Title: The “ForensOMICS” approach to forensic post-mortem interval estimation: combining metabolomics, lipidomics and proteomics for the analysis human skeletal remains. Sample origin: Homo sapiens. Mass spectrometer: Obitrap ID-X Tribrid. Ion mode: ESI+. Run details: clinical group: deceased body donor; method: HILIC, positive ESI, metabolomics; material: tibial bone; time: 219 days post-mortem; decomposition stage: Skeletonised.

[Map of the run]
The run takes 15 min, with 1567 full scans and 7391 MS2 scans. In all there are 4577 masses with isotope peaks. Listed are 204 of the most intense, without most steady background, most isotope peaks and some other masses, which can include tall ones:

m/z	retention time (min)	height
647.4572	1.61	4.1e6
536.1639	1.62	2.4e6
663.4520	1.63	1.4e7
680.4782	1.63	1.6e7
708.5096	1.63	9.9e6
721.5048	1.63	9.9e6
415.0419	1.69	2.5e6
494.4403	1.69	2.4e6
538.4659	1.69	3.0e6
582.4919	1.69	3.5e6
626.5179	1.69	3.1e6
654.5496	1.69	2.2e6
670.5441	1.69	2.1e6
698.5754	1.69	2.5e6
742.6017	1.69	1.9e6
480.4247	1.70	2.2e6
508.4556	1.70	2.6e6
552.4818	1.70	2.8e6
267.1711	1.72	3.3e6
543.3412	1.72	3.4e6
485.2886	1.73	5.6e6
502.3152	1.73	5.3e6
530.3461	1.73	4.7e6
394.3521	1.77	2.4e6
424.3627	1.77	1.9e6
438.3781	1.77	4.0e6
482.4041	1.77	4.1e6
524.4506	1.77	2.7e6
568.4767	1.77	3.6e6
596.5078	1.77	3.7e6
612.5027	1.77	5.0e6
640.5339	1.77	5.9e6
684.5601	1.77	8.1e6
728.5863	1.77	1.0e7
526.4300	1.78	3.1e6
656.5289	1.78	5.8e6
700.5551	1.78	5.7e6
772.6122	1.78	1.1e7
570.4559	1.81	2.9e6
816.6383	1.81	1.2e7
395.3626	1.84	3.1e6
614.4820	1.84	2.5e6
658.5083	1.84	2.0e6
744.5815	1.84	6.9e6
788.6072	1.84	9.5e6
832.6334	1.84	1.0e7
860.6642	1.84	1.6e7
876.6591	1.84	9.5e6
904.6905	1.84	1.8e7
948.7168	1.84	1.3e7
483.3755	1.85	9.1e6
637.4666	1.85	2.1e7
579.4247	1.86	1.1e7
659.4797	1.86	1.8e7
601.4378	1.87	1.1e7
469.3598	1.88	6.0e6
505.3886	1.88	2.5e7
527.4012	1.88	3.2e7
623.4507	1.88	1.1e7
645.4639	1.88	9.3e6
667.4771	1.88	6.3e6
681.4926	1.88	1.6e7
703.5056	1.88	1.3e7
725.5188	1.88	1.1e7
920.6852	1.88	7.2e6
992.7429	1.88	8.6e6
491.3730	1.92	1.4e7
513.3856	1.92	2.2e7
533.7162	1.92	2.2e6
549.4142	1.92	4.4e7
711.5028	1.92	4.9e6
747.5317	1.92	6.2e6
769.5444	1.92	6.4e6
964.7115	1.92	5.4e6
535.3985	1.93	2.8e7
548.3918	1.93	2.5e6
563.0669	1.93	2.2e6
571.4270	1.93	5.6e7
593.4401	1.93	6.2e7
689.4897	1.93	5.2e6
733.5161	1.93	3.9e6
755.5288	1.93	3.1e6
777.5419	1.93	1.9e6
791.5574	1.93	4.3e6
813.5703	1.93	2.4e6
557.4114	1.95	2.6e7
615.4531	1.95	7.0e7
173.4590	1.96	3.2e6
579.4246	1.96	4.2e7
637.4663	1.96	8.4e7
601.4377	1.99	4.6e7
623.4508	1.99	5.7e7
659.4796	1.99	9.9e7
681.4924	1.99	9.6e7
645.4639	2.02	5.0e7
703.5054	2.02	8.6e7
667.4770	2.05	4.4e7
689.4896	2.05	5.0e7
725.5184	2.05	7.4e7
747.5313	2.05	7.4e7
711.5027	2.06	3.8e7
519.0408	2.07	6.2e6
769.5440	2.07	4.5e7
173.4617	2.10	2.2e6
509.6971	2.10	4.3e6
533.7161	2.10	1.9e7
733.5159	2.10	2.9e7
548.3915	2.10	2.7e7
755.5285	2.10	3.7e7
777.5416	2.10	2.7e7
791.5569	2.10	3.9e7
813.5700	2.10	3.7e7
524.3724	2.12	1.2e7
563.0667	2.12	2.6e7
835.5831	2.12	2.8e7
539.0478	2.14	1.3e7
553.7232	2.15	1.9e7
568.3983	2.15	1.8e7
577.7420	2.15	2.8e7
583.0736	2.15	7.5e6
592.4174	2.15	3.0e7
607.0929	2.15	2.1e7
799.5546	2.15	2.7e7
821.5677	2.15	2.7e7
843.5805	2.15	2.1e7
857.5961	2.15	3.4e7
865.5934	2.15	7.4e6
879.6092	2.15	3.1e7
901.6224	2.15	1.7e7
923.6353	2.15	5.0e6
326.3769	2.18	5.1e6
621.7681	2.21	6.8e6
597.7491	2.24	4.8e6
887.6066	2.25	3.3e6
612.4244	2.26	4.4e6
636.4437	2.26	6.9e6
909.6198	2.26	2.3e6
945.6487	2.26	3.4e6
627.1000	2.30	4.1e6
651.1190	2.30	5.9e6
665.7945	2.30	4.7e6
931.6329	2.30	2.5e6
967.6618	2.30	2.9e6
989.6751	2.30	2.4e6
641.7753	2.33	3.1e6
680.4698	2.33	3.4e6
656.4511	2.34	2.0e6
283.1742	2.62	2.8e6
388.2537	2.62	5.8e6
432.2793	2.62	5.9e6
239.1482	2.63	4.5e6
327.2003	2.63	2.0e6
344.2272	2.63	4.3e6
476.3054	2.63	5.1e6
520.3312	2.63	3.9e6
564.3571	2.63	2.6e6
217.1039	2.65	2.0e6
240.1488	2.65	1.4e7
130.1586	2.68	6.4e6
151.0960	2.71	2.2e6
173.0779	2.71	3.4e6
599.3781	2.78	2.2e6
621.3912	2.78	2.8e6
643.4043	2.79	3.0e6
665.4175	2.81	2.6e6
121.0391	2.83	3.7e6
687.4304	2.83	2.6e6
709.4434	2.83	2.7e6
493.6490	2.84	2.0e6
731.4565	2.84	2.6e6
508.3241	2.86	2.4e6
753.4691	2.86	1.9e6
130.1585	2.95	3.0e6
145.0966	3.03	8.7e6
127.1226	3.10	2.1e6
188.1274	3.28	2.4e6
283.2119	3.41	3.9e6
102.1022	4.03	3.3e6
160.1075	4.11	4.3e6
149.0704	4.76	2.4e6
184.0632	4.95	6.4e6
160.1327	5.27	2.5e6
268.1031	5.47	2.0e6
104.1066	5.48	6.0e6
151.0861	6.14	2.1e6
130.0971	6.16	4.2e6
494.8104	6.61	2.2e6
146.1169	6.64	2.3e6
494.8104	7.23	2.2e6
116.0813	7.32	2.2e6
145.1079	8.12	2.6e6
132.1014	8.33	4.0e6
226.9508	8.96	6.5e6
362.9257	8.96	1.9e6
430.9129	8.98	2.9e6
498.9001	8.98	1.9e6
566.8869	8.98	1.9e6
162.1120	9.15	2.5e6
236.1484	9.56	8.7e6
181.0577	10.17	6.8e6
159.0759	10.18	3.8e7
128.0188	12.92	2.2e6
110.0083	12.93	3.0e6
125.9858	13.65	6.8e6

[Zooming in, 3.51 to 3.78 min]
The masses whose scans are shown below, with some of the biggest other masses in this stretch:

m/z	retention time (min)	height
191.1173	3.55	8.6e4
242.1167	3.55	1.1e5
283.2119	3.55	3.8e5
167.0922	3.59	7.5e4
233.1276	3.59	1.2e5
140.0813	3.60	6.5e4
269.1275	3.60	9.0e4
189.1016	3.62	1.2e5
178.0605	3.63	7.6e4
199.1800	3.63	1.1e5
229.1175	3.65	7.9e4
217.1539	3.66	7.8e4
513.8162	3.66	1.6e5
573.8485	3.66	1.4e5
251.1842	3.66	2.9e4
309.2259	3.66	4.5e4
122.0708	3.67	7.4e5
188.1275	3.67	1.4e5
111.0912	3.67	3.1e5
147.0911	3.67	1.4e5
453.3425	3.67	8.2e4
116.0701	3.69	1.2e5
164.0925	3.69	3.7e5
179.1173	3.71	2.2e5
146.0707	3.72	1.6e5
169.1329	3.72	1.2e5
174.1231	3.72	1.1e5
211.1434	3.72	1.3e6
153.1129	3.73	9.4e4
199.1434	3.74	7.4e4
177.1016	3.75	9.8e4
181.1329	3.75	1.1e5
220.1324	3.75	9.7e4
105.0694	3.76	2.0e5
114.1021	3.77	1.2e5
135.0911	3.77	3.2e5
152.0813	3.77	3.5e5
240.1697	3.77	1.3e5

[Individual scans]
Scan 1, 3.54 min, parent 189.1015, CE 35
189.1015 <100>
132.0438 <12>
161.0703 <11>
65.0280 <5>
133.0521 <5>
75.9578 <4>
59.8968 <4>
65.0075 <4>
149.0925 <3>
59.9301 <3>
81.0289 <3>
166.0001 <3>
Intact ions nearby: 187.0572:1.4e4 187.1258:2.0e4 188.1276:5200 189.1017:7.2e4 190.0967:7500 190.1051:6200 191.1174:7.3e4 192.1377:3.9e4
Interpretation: Best ion formula, uncertain: C11H13N2O+.

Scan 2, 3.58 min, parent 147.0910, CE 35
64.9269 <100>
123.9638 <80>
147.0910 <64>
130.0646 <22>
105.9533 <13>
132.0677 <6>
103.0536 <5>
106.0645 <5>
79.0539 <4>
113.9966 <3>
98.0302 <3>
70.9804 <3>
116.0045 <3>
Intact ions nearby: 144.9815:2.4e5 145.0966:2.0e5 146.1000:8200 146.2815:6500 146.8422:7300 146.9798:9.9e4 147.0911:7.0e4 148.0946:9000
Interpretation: Reads as inorganic or metal-containing ion. The spectrum may be mixed.

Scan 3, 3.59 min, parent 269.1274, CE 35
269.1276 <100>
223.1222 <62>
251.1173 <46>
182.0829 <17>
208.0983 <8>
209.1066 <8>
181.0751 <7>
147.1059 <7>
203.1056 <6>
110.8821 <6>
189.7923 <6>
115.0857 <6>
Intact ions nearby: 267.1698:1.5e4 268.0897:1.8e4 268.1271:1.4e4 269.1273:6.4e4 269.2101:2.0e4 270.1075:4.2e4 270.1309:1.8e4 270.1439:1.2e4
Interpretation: Ion C16H17N2O2+, likely [M+H]+ of C16H16N2O2; structure open.
Fragment ions:
m/z 269.1276 precursor
m/z 251.1173 C16H15N2O+
m/z 223.1222 C15H15N2+
m/z 209.1066 C14H13N2+
m/z 208.0983 C14H12N2+•
m/z 203.1056 C13H15O2+
m/z 182.0829 C12H10N2+•
m/z 181.0751 C12H9N2+
m/z 115.0857 C5H11N2O+
Ranked candidates for C16H16N2O2 [M+H]+:
12% O=C(O)CCCCc1nccc2c1[nH]c1ccccc12 (in silico)
6% CC(CC(=O)O)Cc1nccc2c1[nH]c1ccccc12 (in silico)
82% none of these

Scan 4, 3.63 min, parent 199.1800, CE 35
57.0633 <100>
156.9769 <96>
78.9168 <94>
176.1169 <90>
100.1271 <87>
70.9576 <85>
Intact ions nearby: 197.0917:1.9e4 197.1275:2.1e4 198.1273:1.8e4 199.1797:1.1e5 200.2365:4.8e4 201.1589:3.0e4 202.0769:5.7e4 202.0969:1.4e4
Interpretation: Best ion formula, uncertain: C11H23N2O+. A better scan would help confirm this. Some main peaks are unassigned, so the spectrum may be mixed.

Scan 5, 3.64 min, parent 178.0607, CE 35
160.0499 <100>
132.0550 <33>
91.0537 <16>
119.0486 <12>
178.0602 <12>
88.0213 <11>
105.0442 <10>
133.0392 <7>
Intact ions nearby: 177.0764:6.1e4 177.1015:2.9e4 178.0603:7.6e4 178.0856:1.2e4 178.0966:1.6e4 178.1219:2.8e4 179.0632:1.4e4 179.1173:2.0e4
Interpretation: Ion C8H8N3O2+, likely [M+H]+ of C8H7N3O2; structure open.
Fragment ions:
m/z 178.0602 precursor
m/z 160.0499 C8H6N3O+
m/z 133.0392 C7H5N2O+
m/z 132.0550 C7H6N3+
m/z 105.0442 C6H5N2+
m/z 91.0537 C7H7+

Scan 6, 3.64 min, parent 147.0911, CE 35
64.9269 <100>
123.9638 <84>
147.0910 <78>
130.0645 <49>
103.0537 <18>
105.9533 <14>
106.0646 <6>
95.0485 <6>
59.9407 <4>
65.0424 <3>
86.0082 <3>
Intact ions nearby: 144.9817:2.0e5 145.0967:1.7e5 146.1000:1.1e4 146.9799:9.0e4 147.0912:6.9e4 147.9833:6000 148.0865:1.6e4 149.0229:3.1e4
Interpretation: Best ion formula, uncertain: C9H11N2+. Some main peaks are unassigned, so the spectrum may be mixed. The spectrum may be mixed.

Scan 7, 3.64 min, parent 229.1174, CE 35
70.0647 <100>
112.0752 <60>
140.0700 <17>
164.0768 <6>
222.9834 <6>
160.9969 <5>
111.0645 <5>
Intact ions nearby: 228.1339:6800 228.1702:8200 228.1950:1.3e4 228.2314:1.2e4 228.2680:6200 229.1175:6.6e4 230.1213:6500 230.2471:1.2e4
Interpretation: Ion C10H17N2O4+, likely [M+H]+ of C10H16N2O4; structure open. Likely class: Carboxylic acids and derivatives.
Fragment ions:
m/z 140.0700 C7H10NO2+
m/z 112.0752 C6H10NO+
m/z 70.0647 C4H8N+
Ranked candidates for C10H16N2O4 [M+H]+:
11% CC(=O)N1CCCC1C(=O)NC(C)C(=O)O (in silico)
89% none of these

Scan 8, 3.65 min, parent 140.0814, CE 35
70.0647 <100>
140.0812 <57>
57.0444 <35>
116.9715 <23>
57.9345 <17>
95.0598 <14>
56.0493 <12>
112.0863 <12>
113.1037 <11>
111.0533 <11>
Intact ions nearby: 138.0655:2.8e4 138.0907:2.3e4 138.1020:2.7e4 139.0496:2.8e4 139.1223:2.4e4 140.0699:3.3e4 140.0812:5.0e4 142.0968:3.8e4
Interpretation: Ion C6H10N3O+, likely [M+H]+ of C6H9N3O; structure open.
Fragment ions:
m/z 140.0812 precursor
m/z 112.0863 C5H10N3+
m/z 95.0598 C5H7N2+
m/z 70.0647 C4H8N+
m/z 57.0444 C2H5N2+
m/z 56.0493 C3H6N+

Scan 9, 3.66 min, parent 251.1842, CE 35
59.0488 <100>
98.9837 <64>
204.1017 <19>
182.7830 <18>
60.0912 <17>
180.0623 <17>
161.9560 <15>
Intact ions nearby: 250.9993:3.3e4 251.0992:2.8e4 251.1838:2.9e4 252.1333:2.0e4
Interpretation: Best ion formula, uncertain: C12H27O5+. A better scan would help confirm this. Some main peaks are unassigned, so the spectrum may be mixed. The spectrum may be mixed.

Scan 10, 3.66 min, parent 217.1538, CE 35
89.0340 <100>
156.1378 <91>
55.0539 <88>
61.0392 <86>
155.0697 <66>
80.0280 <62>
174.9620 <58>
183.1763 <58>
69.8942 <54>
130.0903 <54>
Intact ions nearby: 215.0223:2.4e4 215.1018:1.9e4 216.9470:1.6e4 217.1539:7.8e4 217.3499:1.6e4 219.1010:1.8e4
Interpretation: Ion formula C10H21N2O3+; adduct and structure open. A better scan would help confirm this.
Fragment ions:
m/z 156.1378 C9H18NO+
m/z 89.0340 C2H5N2O2+
m/z 55.0539 C4H7+

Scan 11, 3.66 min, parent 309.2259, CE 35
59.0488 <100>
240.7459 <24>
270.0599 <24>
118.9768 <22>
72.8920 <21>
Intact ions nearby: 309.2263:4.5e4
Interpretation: Tentatively PPG (5), CC(O)COC(C)COC(C)COC(C)COC(C)CO (C15H32O6, [M+H]+).
Fragment ions:
m/z 59.0488 C3H7O+
Ranked candidates for C15H32O6 [M+H]+:
52% PPG (5), CC(O)COC(C)COC(C)COC(C)COC(C)CO
48% none of these

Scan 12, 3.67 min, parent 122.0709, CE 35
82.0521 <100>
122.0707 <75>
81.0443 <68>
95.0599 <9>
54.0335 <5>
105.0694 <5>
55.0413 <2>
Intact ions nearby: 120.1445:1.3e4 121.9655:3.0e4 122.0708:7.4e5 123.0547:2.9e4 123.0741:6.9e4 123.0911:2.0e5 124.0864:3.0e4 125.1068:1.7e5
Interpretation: Ion formula C6H8N3+; adduct and structure open.
Fragment ions:
m/z 122.0707 precursor
m/z 95.0599 C5H7N2+
m/z 81.0443 C4H5N2+
m/z 54.0335 C3H4N+

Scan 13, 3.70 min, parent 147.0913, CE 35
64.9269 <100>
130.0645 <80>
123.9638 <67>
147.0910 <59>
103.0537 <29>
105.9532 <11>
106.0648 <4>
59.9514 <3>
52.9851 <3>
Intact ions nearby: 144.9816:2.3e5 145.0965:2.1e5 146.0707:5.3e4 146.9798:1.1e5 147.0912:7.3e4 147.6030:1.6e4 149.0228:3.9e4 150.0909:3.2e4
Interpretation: Best ion formula, uncertain: C9H11N2+. The spectrum may be mixed.

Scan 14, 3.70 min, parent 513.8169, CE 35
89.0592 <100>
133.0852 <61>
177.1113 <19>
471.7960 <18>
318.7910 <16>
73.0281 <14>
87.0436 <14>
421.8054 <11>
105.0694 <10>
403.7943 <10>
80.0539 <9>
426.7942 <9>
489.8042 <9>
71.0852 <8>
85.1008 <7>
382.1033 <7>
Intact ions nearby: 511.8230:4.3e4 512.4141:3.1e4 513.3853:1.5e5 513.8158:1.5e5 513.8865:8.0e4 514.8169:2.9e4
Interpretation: Reads as inorganic or metal-containing ion. A better scan would help confirm this. The spectrum may be mixed.

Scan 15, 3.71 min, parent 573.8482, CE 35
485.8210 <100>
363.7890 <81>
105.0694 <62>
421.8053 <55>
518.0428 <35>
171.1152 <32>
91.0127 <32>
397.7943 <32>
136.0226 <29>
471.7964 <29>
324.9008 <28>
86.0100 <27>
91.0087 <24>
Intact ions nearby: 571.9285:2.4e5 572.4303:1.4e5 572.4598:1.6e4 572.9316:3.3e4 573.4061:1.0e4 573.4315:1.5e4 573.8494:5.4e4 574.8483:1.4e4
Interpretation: Reads as inorganic or metal-containing ion. A better scan would help confirm this.

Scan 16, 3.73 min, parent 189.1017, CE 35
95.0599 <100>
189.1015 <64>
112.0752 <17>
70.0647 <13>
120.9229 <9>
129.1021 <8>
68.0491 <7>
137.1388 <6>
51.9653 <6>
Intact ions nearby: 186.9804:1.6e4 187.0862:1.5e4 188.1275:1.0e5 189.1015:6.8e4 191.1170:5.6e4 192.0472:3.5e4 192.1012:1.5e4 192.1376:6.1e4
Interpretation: Ion C11H13N2O+, likely [M+H]+ of C11H12N2O; structure open.
Fragment ions:
m/z 189.1015 precursor
m/z 112.0752 C6H10NO+
m/z 95.0599 C5H7N2+
m/z 70.0647 C4H8N+
m/z 68.0491 C4H6N+

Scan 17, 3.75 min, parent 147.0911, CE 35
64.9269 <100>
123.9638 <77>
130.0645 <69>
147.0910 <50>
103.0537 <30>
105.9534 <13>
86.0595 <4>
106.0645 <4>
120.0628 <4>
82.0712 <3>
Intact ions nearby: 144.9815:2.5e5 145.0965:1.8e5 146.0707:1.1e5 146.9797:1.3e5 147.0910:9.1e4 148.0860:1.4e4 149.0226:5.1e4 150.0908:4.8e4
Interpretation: Best ion formula, uncertain: C9H11N2+. Some main peaks are unassigned, so the spectrum may be mixed. The spectrum may be mixed.

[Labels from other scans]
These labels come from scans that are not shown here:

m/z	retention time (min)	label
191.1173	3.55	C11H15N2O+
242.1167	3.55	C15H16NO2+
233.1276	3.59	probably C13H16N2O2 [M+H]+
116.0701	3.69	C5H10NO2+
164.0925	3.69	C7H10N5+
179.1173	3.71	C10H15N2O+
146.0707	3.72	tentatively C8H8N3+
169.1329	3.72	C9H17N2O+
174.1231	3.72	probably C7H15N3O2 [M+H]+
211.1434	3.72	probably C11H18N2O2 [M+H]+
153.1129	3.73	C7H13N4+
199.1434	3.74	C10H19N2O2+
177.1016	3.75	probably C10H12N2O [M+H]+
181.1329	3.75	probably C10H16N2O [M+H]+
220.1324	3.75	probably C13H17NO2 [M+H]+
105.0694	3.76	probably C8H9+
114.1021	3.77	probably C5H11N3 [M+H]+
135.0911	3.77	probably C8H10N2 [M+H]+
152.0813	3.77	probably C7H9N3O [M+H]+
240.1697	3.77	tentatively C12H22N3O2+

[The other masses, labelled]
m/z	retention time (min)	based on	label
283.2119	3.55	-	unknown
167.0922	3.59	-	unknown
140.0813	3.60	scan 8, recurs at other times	probably C6H9N3O [M+H]+ (perhaps background, or a peak's tail)
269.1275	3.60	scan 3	probably C16H16N2O2 [M+H]+
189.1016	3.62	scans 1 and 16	probably C11H12N2O [M+H]+
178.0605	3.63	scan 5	probably C8H7N3O2 [M+H]+
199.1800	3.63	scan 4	tentatively C11H23N2O+ (the spectrum may be mixed)
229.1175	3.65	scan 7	probably C10H16N2O4 [M+H]+
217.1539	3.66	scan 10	probably C10H21N2O3+
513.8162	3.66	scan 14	probably an inorganic or metal-containing ion
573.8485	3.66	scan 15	probably an inorganic or metal-containing ion
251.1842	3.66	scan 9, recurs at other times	tentatively C12H27O5+ (the spectrum may be mixed) (perhaps background, or a peak's tail)
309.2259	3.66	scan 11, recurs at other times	tentatively PPG (5), C15H32O6 [M+H]+, usually a lab contaminant (perhaps background, or a peak's tail)
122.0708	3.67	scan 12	C6H8N3+
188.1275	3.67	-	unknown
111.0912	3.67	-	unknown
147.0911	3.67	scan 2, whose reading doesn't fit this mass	unknown
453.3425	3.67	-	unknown